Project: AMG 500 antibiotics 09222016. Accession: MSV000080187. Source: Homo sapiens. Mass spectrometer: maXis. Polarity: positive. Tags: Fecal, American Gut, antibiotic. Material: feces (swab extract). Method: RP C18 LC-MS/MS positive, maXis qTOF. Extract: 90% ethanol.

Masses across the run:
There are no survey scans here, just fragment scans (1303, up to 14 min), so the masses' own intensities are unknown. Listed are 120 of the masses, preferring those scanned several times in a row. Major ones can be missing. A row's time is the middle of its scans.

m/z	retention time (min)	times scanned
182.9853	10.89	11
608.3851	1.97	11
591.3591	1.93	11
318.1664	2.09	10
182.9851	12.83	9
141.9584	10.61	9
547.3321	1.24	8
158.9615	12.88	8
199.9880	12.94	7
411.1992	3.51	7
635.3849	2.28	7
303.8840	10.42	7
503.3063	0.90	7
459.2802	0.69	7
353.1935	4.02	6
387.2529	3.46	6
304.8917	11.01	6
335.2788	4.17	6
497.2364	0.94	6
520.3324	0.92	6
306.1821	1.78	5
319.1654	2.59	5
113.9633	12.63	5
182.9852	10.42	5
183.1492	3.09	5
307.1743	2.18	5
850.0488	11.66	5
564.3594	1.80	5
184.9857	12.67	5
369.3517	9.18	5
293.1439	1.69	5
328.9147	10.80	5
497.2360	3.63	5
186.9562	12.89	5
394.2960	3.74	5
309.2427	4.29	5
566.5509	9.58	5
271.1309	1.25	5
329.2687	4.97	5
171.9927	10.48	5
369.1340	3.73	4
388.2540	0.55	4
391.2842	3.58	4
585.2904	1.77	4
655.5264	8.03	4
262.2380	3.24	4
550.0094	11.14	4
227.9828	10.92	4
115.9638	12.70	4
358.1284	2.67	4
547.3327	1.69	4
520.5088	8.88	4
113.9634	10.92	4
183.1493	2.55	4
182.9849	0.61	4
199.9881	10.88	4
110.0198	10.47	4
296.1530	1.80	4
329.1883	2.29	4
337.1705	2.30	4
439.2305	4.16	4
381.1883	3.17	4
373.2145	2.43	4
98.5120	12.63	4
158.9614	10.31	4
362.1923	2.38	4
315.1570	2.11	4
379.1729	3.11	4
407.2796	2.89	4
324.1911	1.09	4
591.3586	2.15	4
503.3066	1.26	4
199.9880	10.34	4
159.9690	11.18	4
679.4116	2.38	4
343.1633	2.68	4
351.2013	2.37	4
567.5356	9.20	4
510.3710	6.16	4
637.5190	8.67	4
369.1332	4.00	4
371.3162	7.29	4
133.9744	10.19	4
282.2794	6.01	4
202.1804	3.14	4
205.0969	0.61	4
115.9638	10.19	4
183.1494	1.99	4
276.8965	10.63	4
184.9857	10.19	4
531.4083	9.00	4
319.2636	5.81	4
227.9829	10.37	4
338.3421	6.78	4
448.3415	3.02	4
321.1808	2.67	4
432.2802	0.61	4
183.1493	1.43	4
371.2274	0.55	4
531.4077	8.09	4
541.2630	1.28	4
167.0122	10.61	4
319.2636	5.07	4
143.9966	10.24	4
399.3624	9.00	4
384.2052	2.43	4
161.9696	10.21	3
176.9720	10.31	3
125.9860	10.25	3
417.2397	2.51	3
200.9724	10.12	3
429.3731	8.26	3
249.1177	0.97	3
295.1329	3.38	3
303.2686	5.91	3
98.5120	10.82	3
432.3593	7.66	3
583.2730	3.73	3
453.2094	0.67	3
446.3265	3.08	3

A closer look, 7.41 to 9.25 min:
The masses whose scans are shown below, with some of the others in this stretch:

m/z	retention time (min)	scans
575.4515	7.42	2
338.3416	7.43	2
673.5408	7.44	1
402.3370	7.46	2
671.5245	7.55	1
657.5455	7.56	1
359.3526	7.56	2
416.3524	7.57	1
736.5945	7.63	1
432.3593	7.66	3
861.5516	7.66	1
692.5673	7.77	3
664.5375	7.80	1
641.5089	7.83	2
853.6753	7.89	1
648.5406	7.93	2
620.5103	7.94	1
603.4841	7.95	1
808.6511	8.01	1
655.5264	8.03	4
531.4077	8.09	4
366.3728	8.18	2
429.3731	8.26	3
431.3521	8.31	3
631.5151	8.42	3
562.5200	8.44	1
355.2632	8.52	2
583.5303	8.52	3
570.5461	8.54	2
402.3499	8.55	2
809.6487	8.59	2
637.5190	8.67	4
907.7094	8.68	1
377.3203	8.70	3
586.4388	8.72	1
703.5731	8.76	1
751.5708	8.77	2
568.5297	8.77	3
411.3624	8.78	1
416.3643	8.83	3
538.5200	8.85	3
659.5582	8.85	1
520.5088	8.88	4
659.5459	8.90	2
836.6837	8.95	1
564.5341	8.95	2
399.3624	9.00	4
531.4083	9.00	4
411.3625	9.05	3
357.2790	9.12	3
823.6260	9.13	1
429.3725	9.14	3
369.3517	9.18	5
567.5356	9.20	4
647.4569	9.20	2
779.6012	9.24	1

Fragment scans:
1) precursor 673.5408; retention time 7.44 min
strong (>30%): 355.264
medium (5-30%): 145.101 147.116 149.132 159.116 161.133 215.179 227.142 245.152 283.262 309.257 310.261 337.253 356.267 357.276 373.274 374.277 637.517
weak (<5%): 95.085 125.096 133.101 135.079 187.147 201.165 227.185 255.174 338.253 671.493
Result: C42H73O6+; most likely C42H72O6 as [M+H]+. No structure assigned. Confidence 0.93. Class: Steroids and steroid derivatives.
Peak formulas, by exact mass: 637.517 C42H69O4+ | 373.274 C24H37O3+ | 355.264 C24H35O2+ | 337.253 C24H33O+ | 309.257 C23H33+ | 283.262 C18H35O2+ | 227.142 C16H19O+ | 215.179 C16H23+ | 201.165 C15H21+ | 161.133 C12H17+ | 159.116 C12H15+ | 149.132 C11H17+ | 147.116 C11H15+ | 145.101 C11H13+
Candidates for C42H72O6 [M+H]+, with the chance of each: 0.09 CCCCCCC(O)CCCCCCCCCCC(=O)OC1CCC2(C)C(CCC3C2CC(=O)C2(C)C(C(C)CCC(=O)O)CCC32)C1 (in silico) | 0.07 CCCCCCCCC=CCCCCCCCC(=O)OC1CCC2(C)C(C1)CC(O)C1C2CC(O)C2(C)C(C(C)CCC(=O)O)CCC12 | 0.84 not listed

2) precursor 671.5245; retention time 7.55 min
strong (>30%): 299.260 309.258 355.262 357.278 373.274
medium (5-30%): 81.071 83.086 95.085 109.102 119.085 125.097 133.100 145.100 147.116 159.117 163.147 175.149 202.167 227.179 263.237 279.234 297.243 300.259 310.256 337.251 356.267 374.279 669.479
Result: C42H71O6+; most likely C42H70O6 as [M+H]+. No structure assigned. Confidence 0.91. Class: Steroids and steroid derivatives.
Peak formulas, by exact mass: 373.274 C24H37O3+ | 357.278 C24H37O2+ | 355.262 C24H35O2+ | 337.251 C24H33O+ | 309.258 C23H33+ | 299.260 C18H35O3+ | 297.243 C18H33O3+ | 263.237 C18H31O+ | 227.179 C17H23+ | 175.149 C13H19+ | 159.117 C12H15+ | 147.116 C11H15+ | 133.100 C10H13+ | 119.085 C9H11+ | 95.085 C7H11+ | 83.086 C6H11+ | 81.071 C6H9+

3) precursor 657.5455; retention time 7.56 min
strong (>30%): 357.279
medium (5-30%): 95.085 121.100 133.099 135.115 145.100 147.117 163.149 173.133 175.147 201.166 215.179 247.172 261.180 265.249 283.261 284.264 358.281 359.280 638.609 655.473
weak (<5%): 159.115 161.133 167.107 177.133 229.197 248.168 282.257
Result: Best ion formula, uncertain: C42H73O5+. This ion alone may not settle the call. Confidence 0.75.
Peak formulas, by exact mass: 359.280 C20H39O5+ | 357.279 C24H37O2+ | 215.179 C16H23+ | 175.147 C13H19+ | 173.133 C13H17+ | 163.149 C12H19+ | 161.133 C12H17+ | 147.117 C11H15+ | 145.100 C11H13+ | 95.085 C7H11+

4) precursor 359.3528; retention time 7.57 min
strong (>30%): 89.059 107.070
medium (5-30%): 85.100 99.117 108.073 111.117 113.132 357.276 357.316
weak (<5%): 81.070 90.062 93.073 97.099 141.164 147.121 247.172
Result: C22H47O3+; most likely C22H46O3 as [M+H]+. No structure assigned. Confidence 0.95.
Peak formulas, by exact mass: 141.164 C10H21+ | 113.132 C8H17+ | 111.117 C8H15+ | 107.070 C4H11O3+ | 99.117 C7H15+ | 85.100 C6H13+
Candidates for C22H46O3 [M+H]+, with the chance of each: 0.42 2-(2-octadecoxyethoxy)ethanol, CCCCCCCCCCCCCCCCCCOCCOCCO | 0.06 2-[2-(16-methylheptadecoxy)ethoxy]ethanol, CC(C)CCCCCCCCCCCCCCCOCCOCCO | 0.52 not listed

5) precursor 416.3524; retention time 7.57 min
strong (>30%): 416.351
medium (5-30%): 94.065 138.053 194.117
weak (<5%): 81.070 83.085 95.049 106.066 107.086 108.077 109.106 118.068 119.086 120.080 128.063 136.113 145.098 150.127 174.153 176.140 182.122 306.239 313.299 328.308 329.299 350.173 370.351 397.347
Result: The ion is C27H46NO2+. Confidence 0.91.
Peak formulas, by exact mass: 416.351 precursor | 194.117 C11H16NO2+ | 150.127 C10H16N+ | 136.113 C9H14N+ | 120.080 C8H10N+ | 119.086 C9H11+ | 107.086 C8H11+ | 106.066 C7H8N+ | 95.049 C6H7O+ | 94.065 C6H8N+ | 83.085 C6H11+ | 81.070 C6H9+
Candidates for C27H45NO2 [M+H]+, with the chance of each: 0.15 ethyl 4-(octadec-9-enylamino)benzoate, CCCCCCCCC=CCCCCCCCCNc1ccc(C(=O)OCC)cc1 | 0.05 Tomatidine, CC1CCC2(NC1)OC1CC3C4CCC5CC(O)CCC5(C)C4CCC3(C)C1C2C | 0.80 not listed

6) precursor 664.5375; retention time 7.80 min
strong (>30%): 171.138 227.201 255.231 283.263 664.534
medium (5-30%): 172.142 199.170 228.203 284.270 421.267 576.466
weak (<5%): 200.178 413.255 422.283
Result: [M+NH4]+ of C36H70O9; a weak lead is CCCCCCCCCCCCCCCC(=O)OCCOCCOCCOCCOCCOCCOC(=O)CCCCCCC or something close to it. Confidence 0.52.
Peak formulas, by exact mass: 664.534 precursor | 283.263 C18H35O2+ | 255.231 C16H31O2+ | 227.201 C14H27O2+ | 199.170 C12H23O2+ | 171.138 C10H19O2+
Candidates for C36H70O9 [M+NH4]+, with the chance of each: 0.29 CCCCCCCCCCCCCCCC(=O)OCCOCCOCCOCCOCCOCCOC(=O)CCCCCCC | 0.28 CCCCCCCCCCCC(=O)OCCOCCOCCOCCOCCOCCOC(=O)CCCCCCCCCCC | 0.04 CCCCCCCCCCCCCC(=O)OCCOCCOCCOCCOCCOCCOC(=O)CCCCCCCCC (in silico) | 0.39 not listed

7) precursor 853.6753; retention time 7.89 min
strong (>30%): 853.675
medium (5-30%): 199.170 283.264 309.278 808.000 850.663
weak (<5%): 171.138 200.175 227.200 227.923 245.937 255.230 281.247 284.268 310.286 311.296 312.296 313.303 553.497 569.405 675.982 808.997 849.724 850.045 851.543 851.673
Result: The ion is C48H94NaO10+. This ion alone may not settle the call.

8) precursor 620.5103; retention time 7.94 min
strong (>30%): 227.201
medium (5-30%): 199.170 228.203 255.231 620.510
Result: [M+NH4]+ of C34H66O8; a weak lead is CCCCCCCCCCCC(=O)OCCOCCOCCOCCOCCOC(=O)CCCCCCCCCCC or something close to it. Confidence 0.57. Class: Fatty Acyls.
Peak formulas, by exact mass: 620.510 precursor | 255.231 C16H31O2+ | 227.201 C14H27O2+ | 199.170 C12H23O2+

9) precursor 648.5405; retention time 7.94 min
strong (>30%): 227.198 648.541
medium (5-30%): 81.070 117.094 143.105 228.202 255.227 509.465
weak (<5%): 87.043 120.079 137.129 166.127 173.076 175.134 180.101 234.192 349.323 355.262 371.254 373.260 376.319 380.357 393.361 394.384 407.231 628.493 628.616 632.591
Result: Fragments with one fitting formula: 87.043 C4H7O2+, 81.070 C6H9+. Formula: undetermined. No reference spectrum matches.

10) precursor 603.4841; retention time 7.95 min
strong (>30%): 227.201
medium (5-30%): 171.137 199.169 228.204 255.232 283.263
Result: Appears at about the same time as scan 8, and the two masses fit one molecule, C34H66O8, as [M+NH4]+ there and [M+H]+ here. That would make the ion C34H67O8+.
Peak formulas, by exact mass: 283.263 C18H35O2+ | 255.232 C16H31O2+ | 227.201 C14H27O2+ | 199.169 C12H23O2+ | 171.137 C10H19O2+

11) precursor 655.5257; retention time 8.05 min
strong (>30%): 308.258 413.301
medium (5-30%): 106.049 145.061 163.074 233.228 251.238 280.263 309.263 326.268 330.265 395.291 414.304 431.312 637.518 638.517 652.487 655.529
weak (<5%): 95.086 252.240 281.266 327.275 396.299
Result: C37H71N2O7+; most likely C37H70N2O7 as [M+H]+. No structure assigned. Confidence 1.00. Class: Carboxylic acids and derivatives.
Peak formulas, by exact mass: 655.529 precursor | 637.518 C37H69N2O6+ | 431.312 C22H43N2O6+ | 413.301 C22H41N2O5+ | 395.291 C22H39N2O4+ | 330.265 C18H36NO4+ | 326.268 C19H36NO3+ | 308.258 C19H34NO2+ | 280.263 C18H34NO+ | 251.238 C17H31O+ | 145.061 C5H9N2O3+ | 106.049 C3H8NO3+ | 95.086 C7H11+
Candidates for C37H70N2O7 [M+H]+, with the chance of each: 0.45 CC(C)CCCCCCCCCCCC(=O)OC(CCCCCCCCCCCC(C)C)CC(=O)NCC(=O)NC(CO)C(=O)O | 0.07 NAGlySer 15:0/17:0, CCCCCCCCCCCCCCC(=O)OC(CCCCCCCC)CCCCCCCC(=O)NCC(=O)NC(CO)C(=O)O | 0.48 not listed

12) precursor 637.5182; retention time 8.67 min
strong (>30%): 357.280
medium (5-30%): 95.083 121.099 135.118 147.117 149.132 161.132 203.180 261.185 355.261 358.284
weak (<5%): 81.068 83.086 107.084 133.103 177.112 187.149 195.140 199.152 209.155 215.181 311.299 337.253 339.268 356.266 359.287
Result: [M+H-H2O]+ of C42H70O5; a weak lead is CCCCCC=CCC=CCCCCCCCC(=O)OC1CCC2(C)C(CCC3C2CC(O)C2(C)C(C(C)CCC(=O)O)CCC32)C1 or something close to it. Confidence 0.56.
Peak formulas, by exact mass: 357.280 C24H37O2+ | 355.261 C24H35O2+ | 339.268 C24H35O+ | 337.253 C24H33O+ | 261.185 C17H25O2+ | 203.180 C15H23+ | 187.149 C14H19+ | 161.132 C12H17+ | 149.132 C11H17+ | 147.117 C11H15+ | 83.086 C6H11+

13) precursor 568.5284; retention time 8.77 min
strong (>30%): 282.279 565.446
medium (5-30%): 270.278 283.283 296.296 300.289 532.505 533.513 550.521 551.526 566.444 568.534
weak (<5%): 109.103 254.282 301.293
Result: C35H70NO4+; most likely C35H69NO4 as [M+H]+. No structure assigned. Confidence 0.87.
Peak formulas, by exact mass: 568.534 precursor | 550.521 C35H68NO3+ | 532.505 C35H66NO2+ | 300.289 C18H38NO2+ | 296.296 C19H38NO+ | 282.279 C18H36NO+ | 270.278 C17H36NO+

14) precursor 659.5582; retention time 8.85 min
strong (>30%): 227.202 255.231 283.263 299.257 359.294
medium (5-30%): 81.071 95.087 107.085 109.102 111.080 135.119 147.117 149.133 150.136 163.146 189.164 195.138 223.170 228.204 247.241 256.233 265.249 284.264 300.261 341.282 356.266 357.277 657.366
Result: C42H75O5+; most likely C42H74O5 as [M+H]+. No structure assigned. This scan alone may not settle the call. Confidence 0.79.
Peak formulas, by exact mass: 359.294 C24H39O2+ | 357.277 C24H37O2+ | 341.282 C24H37O+ | 299.257 C18H35O3+ | 283.263 C18H35O2+ | 255.231 C16H31O2+ | 247.241 C18H31+ | 227.202 C14H27O2+ | 223.170 C14H23O2+ | 195.138 C12H19O2+ | 189.164 C14H21+ | 149.133 C11H17+ | 147.117 C11H15+ | 111.080 C7H11O+ | 107.085 C8H11+

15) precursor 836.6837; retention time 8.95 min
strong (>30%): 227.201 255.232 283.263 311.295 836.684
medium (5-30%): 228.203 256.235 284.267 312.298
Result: [M+NH4]+ of C46H90O11; a weak lead is CCCCCCCCCCCCCCCCCC(=O)OCCOCCOCCOCCOCCOCCOCCOCCOC(=O)CCCCCCCCCCC or something close to it. Confidence 0.52.
Peak formulas, by exact mass: 836.684 precursor | 311.295 C20H39O2+ | 283.263 C18H35O2+ | 255.232 C16H31O2+ | 227.201 C14H27O2+

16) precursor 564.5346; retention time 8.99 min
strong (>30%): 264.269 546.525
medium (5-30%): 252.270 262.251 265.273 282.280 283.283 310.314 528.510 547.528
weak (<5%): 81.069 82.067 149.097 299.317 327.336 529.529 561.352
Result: Lipid: Cer 18:1;O2/18:1 (C36H69NO3, [M+H]+).
Peak formulas, by exact mass: 546.525 C36H68NO2+ | 528.510 C36H66NO+ | 282.280 C18H36NO+ | 264.269 C18H34N+ | 81.069 C6H9+

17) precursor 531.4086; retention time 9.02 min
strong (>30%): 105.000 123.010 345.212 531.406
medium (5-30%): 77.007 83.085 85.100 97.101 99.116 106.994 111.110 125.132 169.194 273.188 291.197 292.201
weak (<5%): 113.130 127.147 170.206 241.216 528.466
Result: C30H59O5S+; most likely C30H58O5S as [M+H]+. No structure assigned. Confidence 0.97. Class: Carboxylic acids and derivatives.
Peak formulas, by exact mass: 531.406 precursor | 291.197 C15H31O3S+ | 273.188 C15H29O2S+ | 241.216 C15H29O2+ | 125.132 C9H17+ | 123.010 C3H7O3S+ | 105.000 C3H5O2S+ | 99.116 C7H15+ | 97.101 C7H13+ | 83.085 C6H11+
Candidates for C30H58O5S [M+H]+, with the chance of each: 0.21 Didodecyl 3,3'-sulphinylbispropionate, CCCCCCCCCCCCOC(=O)CC[S+]([O-])CCC(=O)OCCCCCCCCCCCC | 0.12 CCCCCCCCCCCCOC(=O)CCSCCC(=O)OCCCCCCC(O)CCCCC | 0.67 not listed

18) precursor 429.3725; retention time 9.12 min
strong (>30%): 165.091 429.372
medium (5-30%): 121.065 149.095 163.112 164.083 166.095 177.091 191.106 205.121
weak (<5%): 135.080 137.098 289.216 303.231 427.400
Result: The ion is C29H49O2+. Confidence 0.96. Class: Prenol lipids.
Peak formulas, by exact mass: 429.372 precursor | 205.121 C13H17O2+ | 191.106 C12H15O2+ | 177.091 C11H13O2+ | 165.091 C10H13O2+ | 164.083 C10H12O2+• | 163.112 C11H15O+ | 149.095 C10H13O+ | 135.080 C9H11O+ | 121.065 C8H9O+

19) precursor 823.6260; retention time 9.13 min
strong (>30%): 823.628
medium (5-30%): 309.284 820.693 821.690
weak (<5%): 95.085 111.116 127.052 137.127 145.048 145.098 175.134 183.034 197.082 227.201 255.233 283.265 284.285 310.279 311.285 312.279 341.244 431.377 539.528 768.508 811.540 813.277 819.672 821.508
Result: Fragments with one fitting formula: 111.116 C8H15+, 95.085 C7H11+. Formula: undetermined. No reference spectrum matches.

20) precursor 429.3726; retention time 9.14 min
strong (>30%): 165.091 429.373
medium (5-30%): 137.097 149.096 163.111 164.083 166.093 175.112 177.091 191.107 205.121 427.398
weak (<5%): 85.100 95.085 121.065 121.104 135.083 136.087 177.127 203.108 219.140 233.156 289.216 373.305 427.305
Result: The ion is C29H49O2+. Confidence 0.99. Class: Prenol lipids.
Peak formulas, by exact mass: 429.373 precursor | 289.216 C19H29O2+ | 205.121 C13H17O2+ | 191.107 C12H15O2+ | 177.091 C11H13O2+ | 175.112 C12H15O+ | 165.091 C10H13O2+ | 164.083 C10H12O2+• | 163.111 C11H15O+ | 149.096 C10H13O+ | 137.097 C9H13O+ | 95.085 C7H11+
Candidates, with the chance of each: 0.12 Cc1c(C)c2c(c(C)c1O)C=CC(C)(CCCC(C)CCCC(C)CCCC(C)C)O2 as [M+H]+ | 0.09 Tocopherylquinone, CC1=C(C)C(=O)C(CCC(C)(O)CCCC(C)CCCC(C)CCCC(C)C)=C(C)C1=O as [M+H-H2O]+ | 0.04 Cc1c(C)c2c(c(C)c1O)CCC(C)(CCCC(C)CCCC(C)CCCC(C)(C)O)O2 as [M+H-H2O]+ | 0.03 13-hydroxy-alpha-tocopherol, Cc1c(C)c2c(c(C)c1O)CCC(C)(CCCC(C)CCCC(C)CCCC(C)CO)O2 as [M+H-H2O]+ | 0.72 not listed

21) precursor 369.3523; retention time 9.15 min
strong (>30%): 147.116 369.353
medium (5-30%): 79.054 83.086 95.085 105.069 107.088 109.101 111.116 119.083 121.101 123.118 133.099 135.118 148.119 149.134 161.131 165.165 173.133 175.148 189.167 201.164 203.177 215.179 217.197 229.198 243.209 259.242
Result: The ion is C27H45+. Confidence 1.00. Class: Steroids and steroid derivatives.
Peak formulas, by exact mass: 369.353 precursor | 259.242 C19H31+ | 243.209 C18H27+ | 215.179 C16H23+ | 201.164 C15H21+ | 175.148 C13H19+ | 173.133 C13H17+ | 147.116 C11H15+ | 135.118 C10H15+ | 123.118 C9H15+ | 121.101 C9H13+ | 111.116 C8H15+ | 109.101 C8H13+ | 105.069 C8H9+ | 95.085 C7H11+ | 83.086 C6H11+ | 79.054 C6H7+

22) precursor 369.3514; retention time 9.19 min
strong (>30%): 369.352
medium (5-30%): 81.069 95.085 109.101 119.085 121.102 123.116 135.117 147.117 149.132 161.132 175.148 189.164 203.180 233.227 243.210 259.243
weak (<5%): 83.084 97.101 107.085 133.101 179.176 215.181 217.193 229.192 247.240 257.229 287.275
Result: The ion is C27H45+. Confidence 1.00. Class: Steroids and steroid derivatives.
Peak formulas, by exact mass: 369.352 precursor | 287.275 C21H35+ | 259.243 C19H31+ | 243.210 C18H27+ | 233.227 C17H29+ | 203.180 C15H23+ | 189.164 C14H21+ | 175.148 C13H19+ | 161.132 C12H17+ | 149.132 C11H17+ | 147.117 C11H15+ | 135.117 C10H15+ | 133.101 C10H13+ | 123.116 C9H15+ | 121.102 C9H13+ | 119.085 C9H11+ | 109.101 C8H13+ | 107.085 C8H11+ | 97.101 C7H13+ | 95.085 C7H11+ | 81.069 C6H9+

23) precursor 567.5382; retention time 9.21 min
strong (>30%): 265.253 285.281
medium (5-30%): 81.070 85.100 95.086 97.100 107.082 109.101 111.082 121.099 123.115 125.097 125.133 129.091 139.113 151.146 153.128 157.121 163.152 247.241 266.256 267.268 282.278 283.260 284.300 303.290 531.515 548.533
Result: The ion is C36H71O4+. Confidence 0.97.
Peak formulas, by exact mass: 531.515 C36H67O2+ | 303.290 C18H39O3+ | 267.268 C18H35O+ | 265.253 C18H33O+ | 247.241 C18H31+ | 129.091 C7H13O2+ | 125.133 C9H17+ | 125.097 C8H13O+ | 109.101 C8H13+ | 95.086 C7H11+ | 81.070 C6H9+

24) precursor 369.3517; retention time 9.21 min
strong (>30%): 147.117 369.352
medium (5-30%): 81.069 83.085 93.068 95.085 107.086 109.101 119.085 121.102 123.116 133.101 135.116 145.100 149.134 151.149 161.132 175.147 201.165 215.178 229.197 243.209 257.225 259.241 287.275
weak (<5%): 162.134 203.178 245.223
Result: The ion is C27H45+. Confidence 1.00. Class: Steroids and steroid derivatives.
Peak formulas, by exact mass: 369.352 precursor | 287.275 C21H35+ | 259.241 C19H31+ | 257.225 C19H29+ | 243.209 C18H27+ | 215.178 C16H23+ | 203.178 C15H23+ | 201.165 C15H21+ | 161.132 C12H17+ | 151.149 C11H19+ | 147.117 C11H15+ | 145.100 C11H13+ | 135.116 C10H15+ | 133.101 C10H13+ | 123.116 C9H15+ | 121.102 C9H13+ | 119.085 C9H11+ | 109.101 C8H13+ | 107.086 C8H11+ | 95.085 C7H11+ | 83.085 C6H11+ | 81.069 C6H9+

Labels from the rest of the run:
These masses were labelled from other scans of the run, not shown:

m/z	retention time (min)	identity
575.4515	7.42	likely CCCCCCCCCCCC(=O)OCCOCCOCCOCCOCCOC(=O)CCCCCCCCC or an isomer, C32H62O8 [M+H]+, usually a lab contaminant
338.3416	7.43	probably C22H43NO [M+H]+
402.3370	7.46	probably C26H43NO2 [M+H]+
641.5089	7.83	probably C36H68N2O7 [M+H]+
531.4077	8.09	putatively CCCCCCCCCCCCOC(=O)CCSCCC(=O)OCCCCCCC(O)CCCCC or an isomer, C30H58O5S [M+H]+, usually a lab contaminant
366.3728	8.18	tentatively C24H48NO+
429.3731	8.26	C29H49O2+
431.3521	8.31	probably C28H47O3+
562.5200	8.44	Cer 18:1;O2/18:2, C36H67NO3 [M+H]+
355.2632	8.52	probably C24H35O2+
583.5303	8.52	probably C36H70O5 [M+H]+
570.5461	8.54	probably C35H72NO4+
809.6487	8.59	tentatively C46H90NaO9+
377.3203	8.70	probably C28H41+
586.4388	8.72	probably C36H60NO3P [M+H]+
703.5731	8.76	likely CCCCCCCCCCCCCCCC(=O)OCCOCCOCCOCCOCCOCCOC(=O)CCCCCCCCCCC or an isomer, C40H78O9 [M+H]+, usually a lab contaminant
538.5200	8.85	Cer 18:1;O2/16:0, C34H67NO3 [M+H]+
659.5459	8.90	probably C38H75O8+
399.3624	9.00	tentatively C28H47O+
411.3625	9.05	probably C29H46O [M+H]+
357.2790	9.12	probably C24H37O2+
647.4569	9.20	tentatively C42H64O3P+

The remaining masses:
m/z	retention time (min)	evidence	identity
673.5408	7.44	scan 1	probably C42H72O6 [M+H]+
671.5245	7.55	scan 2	probably C42H70O6 [M+H]+
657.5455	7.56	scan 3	tentatively C42H73O5+
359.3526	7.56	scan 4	probably C22H46O3 [M+H]+
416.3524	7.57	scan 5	C27H46NO2+
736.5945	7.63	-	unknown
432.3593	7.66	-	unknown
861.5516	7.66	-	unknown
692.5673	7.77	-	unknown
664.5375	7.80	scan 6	tentatively CCCCCCCCCCCCCCCC(=O)OCCOCCOCCOCCOCCOCCOC(=O)CCCCCCC or an isomer, C36H70O9 [M+NH4]+, usually a lab contaminant
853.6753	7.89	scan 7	probably C48H94NaO10+
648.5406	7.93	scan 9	unknown
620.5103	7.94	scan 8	tentatively CCCCCCCCCCCC(=O)OCCOCCOCCOCCOCCOC(=O)CCCCCCCCCCC or an isomer, C34H66O8 [M+NH4]+, usually a lab contaminant
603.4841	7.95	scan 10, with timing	probably [M+H]+ of the molecule that gives 620.5103 (C34H66O8), usually a lab contaminant
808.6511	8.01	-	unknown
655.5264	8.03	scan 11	probably C37H70N2O7 [M+H]+
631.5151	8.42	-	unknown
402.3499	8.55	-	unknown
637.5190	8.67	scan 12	tentatively CCCCCC=CCC=CCCCCCCCC(=O)OC1CCC2(C)C(CCC3C2CC(O)C2(C)C(C(C)CCC(=O)O)CCC32)C1 or an isomer, C42H70O5 [M+H-H2O]+
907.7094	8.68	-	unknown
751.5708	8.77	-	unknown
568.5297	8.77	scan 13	probably C35H69NO4 [M+H]+
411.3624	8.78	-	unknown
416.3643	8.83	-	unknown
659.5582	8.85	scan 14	probably C42H74O5 [M+H]+
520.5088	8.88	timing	probably [M+H-H2O]+ of the molecule that gives 538.5200 (Cer 18:1;O2/16:0)
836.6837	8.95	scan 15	tentatively CCCCCCCCCCCCCCCCCC(=O)OCCOCCOCCOCCOCCOCCOCCOCCOC(=O)CCCCCCCCCCC or an isomer, C46H90O11 [M+NH4]+, usually a lab contaminant
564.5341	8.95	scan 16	Cer 18:1;O2/18:1, C36H69NO3 [M+H]+
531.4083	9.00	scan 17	probably C30H58O5S [M+H]+
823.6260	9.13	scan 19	unknown
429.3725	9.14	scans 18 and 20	C29H49O2+
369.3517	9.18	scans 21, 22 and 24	C27H45+
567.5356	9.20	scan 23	C36H71O4+
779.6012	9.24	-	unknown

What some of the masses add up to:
- At 7.94 min, 2 masses probably come from one molecule, tentatively CCCCCCCCCCCC(=O)OCCOCCOCCOCCOCCOC(=O)CCCCCCCCCCC or an isomer (C34H66O8), usually a lab contaminant: 620.5103 [M+NH4]+ and 603.4841 [M+H]+.
- At 8.85 min, 2 masses probably come from one molecule, Cer 18:1;O2/16:0 (C34H67NO3): 538.5200 [M+H]+ and 520.5088 [M+H-H2O]+.